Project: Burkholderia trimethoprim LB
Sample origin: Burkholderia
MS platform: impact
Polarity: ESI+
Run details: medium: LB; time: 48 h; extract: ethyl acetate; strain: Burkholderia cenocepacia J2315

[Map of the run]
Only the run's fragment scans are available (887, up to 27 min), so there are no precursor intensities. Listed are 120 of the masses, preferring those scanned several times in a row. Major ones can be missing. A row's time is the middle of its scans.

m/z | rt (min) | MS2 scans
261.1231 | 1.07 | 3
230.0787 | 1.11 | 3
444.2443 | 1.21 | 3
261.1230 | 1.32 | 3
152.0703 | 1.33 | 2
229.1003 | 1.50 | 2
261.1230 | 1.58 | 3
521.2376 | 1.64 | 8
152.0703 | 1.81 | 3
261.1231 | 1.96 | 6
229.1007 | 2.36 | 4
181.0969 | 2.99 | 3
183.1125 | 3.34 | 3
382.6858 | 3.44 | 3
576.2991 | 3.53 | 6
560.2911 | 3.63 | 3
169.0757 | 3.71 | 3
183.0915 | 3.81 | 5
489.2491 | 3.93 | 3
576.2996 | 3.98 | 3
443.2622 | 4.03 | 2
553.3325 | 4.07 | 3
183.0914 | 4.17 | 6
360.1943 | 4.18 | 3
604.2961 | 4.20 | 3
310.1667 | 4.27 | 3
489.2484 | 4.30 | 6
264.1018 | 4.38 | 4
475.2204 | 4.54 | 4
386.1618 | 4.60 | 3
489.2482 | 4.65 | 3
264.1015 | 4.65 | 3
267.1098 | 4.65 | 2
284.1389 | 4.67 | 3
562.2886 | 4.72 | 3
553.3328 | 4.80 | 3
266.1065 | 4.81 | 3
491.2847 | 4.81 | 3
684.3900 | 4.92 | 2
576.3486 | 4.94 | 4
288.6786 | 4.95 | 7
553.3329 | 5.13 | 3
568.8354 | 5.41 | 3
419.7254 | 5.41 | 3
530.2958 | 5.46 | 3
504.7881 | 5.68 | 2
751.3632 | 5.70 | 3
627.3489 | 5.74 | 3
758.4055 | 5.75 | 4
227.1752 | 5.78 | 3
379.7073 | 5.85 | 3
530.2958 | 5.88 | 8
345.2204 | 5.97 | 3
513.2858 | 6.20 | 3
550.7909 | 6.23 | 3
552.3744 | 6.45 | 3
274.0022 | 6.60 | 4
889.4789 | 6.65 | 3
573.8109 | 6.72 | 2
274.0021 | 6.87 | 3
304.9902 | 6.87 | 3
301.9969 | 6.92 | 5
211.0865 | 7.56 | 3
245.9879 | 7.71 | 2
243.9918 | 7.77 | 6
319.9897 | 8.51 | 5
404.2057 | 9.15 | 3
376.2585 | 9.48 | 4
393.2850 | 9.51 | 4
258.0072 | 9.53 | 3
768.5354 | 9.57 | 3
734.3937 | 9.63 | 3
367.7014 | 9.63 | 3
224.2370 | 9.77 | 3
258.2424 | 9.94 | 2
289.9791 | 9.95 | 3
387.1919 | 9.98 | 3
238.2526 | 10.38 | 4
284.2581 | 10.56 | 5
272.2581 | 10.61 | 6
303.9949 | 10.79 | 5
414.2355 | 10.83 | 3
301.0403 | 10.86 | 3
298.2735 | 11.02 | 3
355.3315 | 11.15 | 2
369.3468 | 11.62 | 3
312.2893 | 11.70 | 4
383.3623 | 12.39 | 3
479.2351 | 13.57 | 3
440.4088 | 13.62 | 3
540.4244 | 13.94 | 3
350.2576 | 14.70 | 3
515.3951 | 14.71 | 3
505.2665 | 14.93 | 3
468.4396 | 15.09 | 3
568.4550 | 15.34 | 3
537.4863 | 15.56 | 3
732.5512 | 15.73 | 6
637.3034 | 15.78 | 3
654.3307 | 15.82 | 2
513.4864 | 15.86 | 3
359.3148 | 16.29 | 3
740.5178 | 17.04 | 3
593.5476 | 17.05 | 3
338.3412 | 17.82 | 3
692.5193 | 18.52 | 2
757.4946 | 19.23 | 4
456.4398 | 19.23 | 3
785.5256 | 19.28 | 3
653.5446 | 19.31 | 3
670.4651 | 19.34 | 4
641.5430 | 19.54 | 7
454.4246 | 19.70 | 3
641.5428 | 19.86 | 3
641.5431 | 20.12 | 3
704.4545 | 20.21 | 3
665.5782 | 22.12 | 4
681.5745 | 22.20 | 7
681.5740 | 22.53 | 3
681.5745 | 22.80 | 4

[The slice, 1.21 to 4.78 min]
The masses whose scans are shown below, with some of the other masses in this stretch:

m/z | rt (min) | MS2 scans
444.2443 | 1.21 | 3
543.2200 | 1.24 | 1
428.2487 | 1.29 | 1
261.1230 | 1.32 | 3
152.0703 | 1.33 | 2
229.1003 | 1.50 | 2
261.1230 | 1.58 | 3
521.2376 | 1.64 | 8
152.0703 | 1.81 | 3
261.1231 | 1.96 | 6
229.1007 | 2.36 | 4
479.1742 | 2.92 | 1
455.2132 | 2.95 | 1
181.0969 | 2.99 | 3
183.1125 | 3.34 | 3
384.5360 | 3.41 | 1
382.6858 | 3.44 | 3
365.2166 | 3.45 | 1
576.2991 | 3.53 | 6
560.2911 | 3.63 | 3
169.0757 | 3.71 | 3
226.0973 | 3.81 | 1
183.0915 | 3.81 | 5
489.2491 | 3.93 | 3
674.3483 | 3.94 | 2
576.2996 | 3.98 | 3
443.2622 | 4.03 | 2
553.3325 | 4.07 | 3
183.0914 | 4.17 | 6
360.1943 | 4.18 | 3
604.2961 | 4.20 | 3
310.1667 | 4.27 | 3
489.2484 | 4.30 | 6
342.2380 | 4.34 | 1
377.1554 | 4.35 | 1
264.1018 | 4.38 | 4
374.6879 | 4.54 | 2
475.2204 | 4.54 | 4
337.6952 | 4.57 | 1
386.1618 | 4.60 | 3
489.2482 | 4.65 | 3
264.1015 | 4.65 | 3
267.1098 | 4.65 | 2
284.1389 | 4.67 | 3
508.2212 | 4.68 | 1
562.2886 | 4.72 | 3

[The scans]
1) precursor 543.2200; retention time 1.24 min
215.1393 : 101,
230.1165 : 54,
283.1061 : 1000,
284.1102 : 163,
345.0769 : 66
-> Ion formula probably C28H32N4NaO6+. This ion alone may not settle the call.

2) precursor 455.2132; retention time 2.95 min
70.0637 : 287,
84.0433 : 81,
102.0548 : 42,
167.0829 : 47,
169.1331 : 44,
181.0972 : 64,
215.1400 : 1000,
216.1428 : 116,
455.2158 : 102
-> Ion formula probably C20H31N4O8+. This ion alone may not settle the call.

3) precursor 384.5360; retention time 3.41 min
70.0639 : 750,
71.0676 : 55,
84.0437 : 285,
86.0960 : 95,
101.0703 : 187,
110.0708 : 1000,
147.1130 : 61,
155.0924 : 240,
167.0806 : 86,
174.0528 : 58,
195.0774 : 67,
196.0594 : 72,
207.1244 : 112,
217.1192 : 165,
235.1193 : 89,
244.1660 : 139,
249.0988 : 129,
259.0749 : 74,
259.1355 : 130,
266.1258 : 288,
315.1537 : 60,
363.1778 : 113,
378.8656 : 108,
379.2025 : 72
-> Small ions: 155.0924 C6H11N4O+, 147.1130 C6H15N2O2+, 110.0708 C5H8N3+, 86.0960 C5H12N+. No confident formula. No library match.

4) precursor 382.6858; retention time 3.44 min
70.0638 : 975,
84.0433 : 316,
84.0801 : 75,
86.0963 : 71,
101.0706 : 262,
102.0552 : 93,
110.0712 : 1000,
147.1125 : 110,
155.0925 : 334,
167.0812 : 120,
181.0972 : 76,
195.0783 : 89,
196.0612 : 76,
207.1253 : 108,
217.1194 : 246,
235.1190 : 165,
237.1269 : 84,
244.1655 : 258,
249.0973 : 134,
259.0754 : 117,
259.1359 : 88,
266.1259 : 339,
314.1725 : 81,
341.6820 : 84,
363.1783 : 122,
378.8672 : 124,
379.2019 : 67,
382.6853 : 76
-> Small ions: 167.0812 C8H11N2O2+, 155.0925 C6H11N4O+, 147.1125 C6H15N2O2+, 110.0712 C5H8N3+, 102.0552 C4H8NO2+, 101.0706 C4H9N2O+, 86.0963 C5H12N+. No confident formula. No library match.

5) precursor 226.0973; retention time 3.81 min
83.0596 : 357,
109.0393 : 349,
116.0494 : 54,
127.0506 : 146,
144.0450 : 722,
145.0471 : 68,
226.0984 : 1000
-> Ion formula probably C13H12N3O+. The call may need more than this one scan.
Assigned peaks: 226.0984 C13H12N3O+ (precursor); 144.0450 C9H6NO+ loss of C4H6N2; 116.0494 C8H6N+; 109.0393 C5H5N2O+; 83.0596 C4H7N2+

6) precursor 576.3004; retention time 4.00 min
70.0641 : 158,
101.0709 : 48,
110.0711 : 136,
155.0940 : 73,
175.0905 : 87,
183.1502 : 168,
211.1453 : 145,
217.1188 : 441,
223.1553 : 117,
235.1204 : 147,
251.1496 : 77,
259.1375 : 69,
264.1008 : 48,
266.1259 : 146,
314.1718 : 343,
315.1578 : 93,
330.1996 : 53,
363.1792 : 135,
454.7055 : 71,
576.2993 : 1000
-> Small ions: 110.0711 C5H8N3+, 101.0709 C4H9N2O+. No confident formula. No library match.

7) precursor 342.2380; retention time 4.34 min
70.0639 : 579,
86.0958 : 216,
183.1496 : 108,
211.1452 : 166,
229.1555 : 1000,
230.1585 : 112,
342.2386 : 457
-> Composition C17H32N3O4+; not identified further.

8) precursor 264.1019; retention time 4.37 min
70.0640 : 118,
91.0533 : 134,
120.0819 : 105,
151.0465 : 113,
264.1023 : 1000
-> Ion formula probably C17H14NO2+. This scan alone may not settle the call.

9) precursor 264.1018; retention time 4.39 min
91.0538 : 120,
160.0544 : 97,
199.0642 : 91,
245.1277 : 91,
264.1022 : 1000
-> Ion formula probably C17H14NO2+. This scan alone may not settle the call.

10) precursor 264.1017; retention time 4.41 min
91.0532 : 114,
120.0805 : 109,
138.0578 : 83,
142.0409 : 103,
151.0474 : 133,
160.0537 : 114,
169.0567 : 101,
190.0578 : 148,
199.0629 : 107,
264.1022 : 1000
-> Ion formula probably C17H14NO2+. This scan alone may not settle the call.

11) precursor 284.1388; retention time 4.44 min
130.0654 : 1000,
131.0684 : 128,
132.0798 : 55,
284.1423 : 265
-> Likely cyclo(L-Trp-L-Pro), O=C1NC(Cc2c[nH]c3ccccc23)C(=O)N2CCCC12 or a close isomer (C16H17N3O2, [M+H]+).
Assigned peaks: 284.1423 C16H18N3O2+ (precursor); 132.0798 C9H10N+; 130.0654 C9H8N+

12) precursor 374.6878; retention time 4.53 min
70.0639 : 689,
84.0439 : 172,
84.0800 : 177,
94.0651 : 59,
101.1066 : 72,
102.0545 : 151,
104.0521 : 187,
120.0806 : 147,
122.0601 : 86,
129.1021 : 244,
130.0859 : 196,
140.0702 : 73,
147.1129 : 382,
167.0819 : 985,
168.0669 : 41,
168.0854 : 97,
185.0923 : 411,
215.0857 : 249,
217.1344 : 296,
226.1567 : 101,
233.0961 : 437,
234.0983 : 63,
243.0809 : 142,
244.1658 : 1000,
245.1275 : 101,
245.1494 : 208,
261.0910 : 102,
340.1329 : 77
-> Small ions: 147.1129 C6H15N2O2+, 140.0702 C7H10NO2+, 130.0859 C6H12NO2+, 129.1021 C6H13N2O+, 122.0601 C7H8NO+, 120.0806 C8H10N+, 102.0545 C4H8NO2+, 94.0651 C6H8N+, 84.0439 C4H6NO+. No confident formula. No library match.

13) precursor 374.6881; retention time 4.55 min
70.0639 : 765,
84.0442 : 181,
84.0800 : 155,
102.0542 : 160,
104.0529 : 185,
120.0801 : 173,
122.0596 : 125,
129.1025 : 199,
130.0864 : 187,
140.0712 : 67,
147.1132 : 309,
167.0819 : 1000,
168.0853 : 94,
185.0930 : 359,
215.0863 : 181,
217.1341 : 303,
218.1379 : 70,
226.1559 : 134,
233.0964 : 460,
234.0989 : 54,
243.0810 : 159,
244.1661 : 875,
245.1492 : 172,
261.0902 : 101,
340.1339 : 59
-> Small ions: 130.0864 C6H12NO2+, 129.1025 C6H13N2O+, 122.0596 C7H8NO+, 84.0442 C4H6NO+. No confident formula. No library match.

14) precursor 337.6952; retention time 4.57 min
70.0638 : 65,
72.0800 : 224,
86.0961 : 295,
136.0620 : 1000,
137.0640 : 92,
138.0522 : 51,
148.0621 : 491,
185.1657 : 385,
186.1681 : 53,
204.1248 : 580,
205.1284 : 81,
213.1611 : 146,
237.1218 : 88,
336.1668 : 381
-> Small ions: 136.0620 C5H6N5+, 86.0961 C5H12N+. No confident formula. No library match.

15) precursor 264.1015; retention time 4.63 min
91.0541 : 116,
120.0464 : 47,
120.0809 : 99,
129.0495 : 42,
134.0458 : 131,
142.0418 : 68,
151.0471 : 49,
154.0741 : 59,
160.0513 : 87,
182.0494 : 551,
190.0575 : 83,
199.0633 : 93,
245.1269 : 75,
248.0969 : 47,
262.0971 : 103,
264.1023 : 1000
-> Small ions: 134.0458 C5H4N5+, 120.0809 C8H10N+, 91.0541 C7H7+. No confident formula. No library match.

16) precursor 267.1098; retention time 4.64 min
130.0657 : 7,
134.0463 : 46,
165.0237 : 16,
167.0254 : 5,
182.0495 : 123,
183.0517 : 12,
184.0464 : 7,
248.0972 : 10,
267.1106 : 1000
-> Ion formula probably C14H16N2NaO2+. May be an in-source fragment.

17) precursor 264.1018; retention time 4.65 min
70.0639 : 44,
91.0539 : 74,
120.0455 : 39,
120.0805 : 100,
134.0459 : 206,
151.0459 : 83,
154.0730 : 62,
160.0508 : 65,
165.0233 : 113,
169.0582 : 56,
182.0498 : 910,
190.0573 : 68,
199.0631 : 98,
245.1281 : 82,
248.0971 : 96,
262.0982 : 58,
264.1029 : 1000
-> Small ions: 134.0459 C5H4N5+, 91.0539 C7H7+. No confident formula. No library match.

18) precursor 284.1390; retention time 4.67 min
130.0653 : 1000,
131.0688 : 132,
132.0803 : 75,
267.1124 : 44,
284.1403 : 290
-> Likely cyclo(L-Trp-L-Pro), O=C1NC(Cc2c[nH]c3ccccc23)C(=O)N2CCCC12 or a close isomer (C16H17N3O2, [M+H]+).
Assigned peaks: 284.1403 C16H18N3O2+ (precursor); 267.1124 C16H15N2O2+ loss of NH3; 132.0803 C9H10N+; 130.0653 C9H8N+

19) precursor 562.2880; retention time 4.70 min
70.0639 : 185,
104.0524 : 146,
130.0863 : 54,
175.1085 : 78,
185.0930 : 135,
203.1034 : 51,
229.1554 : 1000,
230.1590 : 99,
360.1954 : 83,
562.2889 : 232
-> Likely formula C24H43N5O8S ([M+H]+, ion C24H44N5O8S+).

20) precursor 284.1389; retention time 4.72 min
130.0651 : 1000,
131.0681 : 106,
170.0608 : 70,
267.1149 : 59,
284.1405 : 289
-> Likely cyclo(L-Trp-L-Pro), O=C1NC(Cc2c[nH]c3ccccc23)C(=O)N2CCCC12 or a close isomer (C16H17N3O2, [M+H]+).
Assigned peaks: 284.1405 C16H18N3O2+ (precursor); 170.0608 C11H8NO+; 130.0651 C9H8N+

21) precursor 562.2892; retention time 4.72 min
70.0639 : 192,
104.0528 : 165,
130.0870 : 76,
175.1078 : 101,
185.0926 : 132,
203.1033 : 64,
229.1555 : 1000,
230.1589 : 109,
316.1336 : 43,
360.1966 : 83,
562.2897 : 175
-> Likely formula C24H43N5O8S ([M+H]+, ion C24H44N5O8S+).

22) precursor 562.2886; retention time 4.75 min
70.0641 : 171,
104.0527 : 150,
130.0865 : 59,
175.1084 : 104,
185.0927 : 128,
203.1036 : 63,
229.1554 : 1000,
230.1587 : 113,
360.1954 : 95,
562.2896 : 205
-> Likely formula C24H43N5O8S ([M+H]+, ion C24H44N5O8S+).

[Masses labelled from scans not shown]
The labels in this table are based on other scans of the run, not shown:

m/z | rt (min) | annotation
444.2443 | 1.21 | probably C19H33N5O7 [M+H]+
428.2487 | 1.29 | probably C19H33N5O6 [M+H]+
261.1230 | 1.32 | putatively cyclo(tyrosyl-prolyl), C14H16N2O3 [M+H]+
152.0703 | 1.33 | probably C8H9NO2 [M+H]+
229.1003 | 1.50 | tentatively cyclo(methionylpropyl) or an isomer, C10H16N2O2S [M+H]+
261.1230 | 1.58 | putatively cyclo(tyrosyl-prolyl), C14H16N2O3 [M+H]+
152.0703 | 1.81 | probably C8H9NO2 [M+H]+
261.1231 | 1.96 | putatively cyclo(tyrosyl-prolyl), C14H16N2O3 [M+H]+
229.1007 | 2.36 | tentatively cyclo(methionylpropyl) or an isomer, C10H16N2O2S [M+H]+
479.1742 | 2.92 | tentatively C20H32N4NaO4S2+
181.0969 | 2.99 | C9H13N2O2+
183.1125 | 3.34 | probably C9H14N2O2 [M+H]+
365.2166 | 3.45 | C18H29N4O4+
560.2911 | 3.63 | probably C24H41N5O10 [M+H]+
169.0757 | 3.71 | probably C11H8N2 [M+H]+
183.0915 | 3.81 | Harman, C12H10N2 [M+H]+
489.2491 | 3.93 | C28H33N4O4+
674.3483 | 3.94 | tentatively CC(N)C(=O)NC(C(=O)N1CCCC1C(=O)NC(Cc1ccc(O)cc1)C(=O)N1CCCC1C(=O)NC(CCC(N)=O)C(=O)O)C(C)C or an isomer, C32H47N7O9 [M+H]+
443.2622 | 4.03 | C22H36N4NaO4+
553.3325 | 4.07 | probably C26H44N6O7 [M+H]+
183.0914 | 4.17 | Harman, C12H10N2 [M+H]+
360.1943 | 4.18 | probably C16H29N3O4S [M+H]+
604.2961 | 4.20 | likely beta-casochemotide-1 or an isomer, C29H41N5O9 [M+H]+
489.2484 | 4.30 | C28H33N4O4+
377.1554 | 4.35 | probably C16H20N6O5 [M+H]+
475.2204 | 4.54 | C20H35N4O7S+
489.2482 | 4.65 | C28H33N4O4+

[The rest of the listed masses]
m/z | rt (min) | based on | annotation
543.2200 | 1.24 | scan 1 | tentatively C28H32N4NaO6+
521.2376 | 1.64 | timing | probably [2M+H]+ of the molecule that gives 261.1230 (putatively cyclo(tyrosyl-prolyl))
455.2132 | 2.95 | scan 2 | tentatively C20H31N4O8+
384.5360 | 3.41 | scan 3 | not assigned
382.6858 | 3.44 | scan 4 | not assigned
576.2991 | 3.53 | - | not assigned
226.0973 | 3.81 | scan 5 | tentatively C13H12N3O+
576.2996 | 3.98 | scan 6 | not assigned
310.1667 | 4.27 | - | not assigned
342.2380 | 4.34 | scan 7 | probably C17H32N3O4+
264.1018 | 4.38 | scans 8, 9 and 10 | tentatively C17H14NO2+
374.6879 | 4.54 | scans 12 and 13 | not assigned
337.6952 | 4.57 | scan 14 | not assigned
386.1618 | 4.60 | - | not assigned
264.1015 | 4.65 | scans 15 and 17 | not assigned
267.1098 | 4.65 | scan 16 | tentatively C14H16N2NaO2+
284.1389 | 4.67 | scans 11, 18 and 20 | likely cyclo(L-Trp-L-Pro) or an isomer, C16H17N3O2 [M+H]+
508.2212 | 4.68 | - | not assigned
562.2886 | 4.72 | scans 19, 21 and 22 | probably C24H43N5O8S [M+H]+

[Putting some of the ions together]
- At 1.58 min, 2 masses probably come from one molecule, putatively cyclo(tyrosyl-prolyl) (C14H16N2O3): 261.1230 [M+H]+ and 521.2376 [2M+H]+.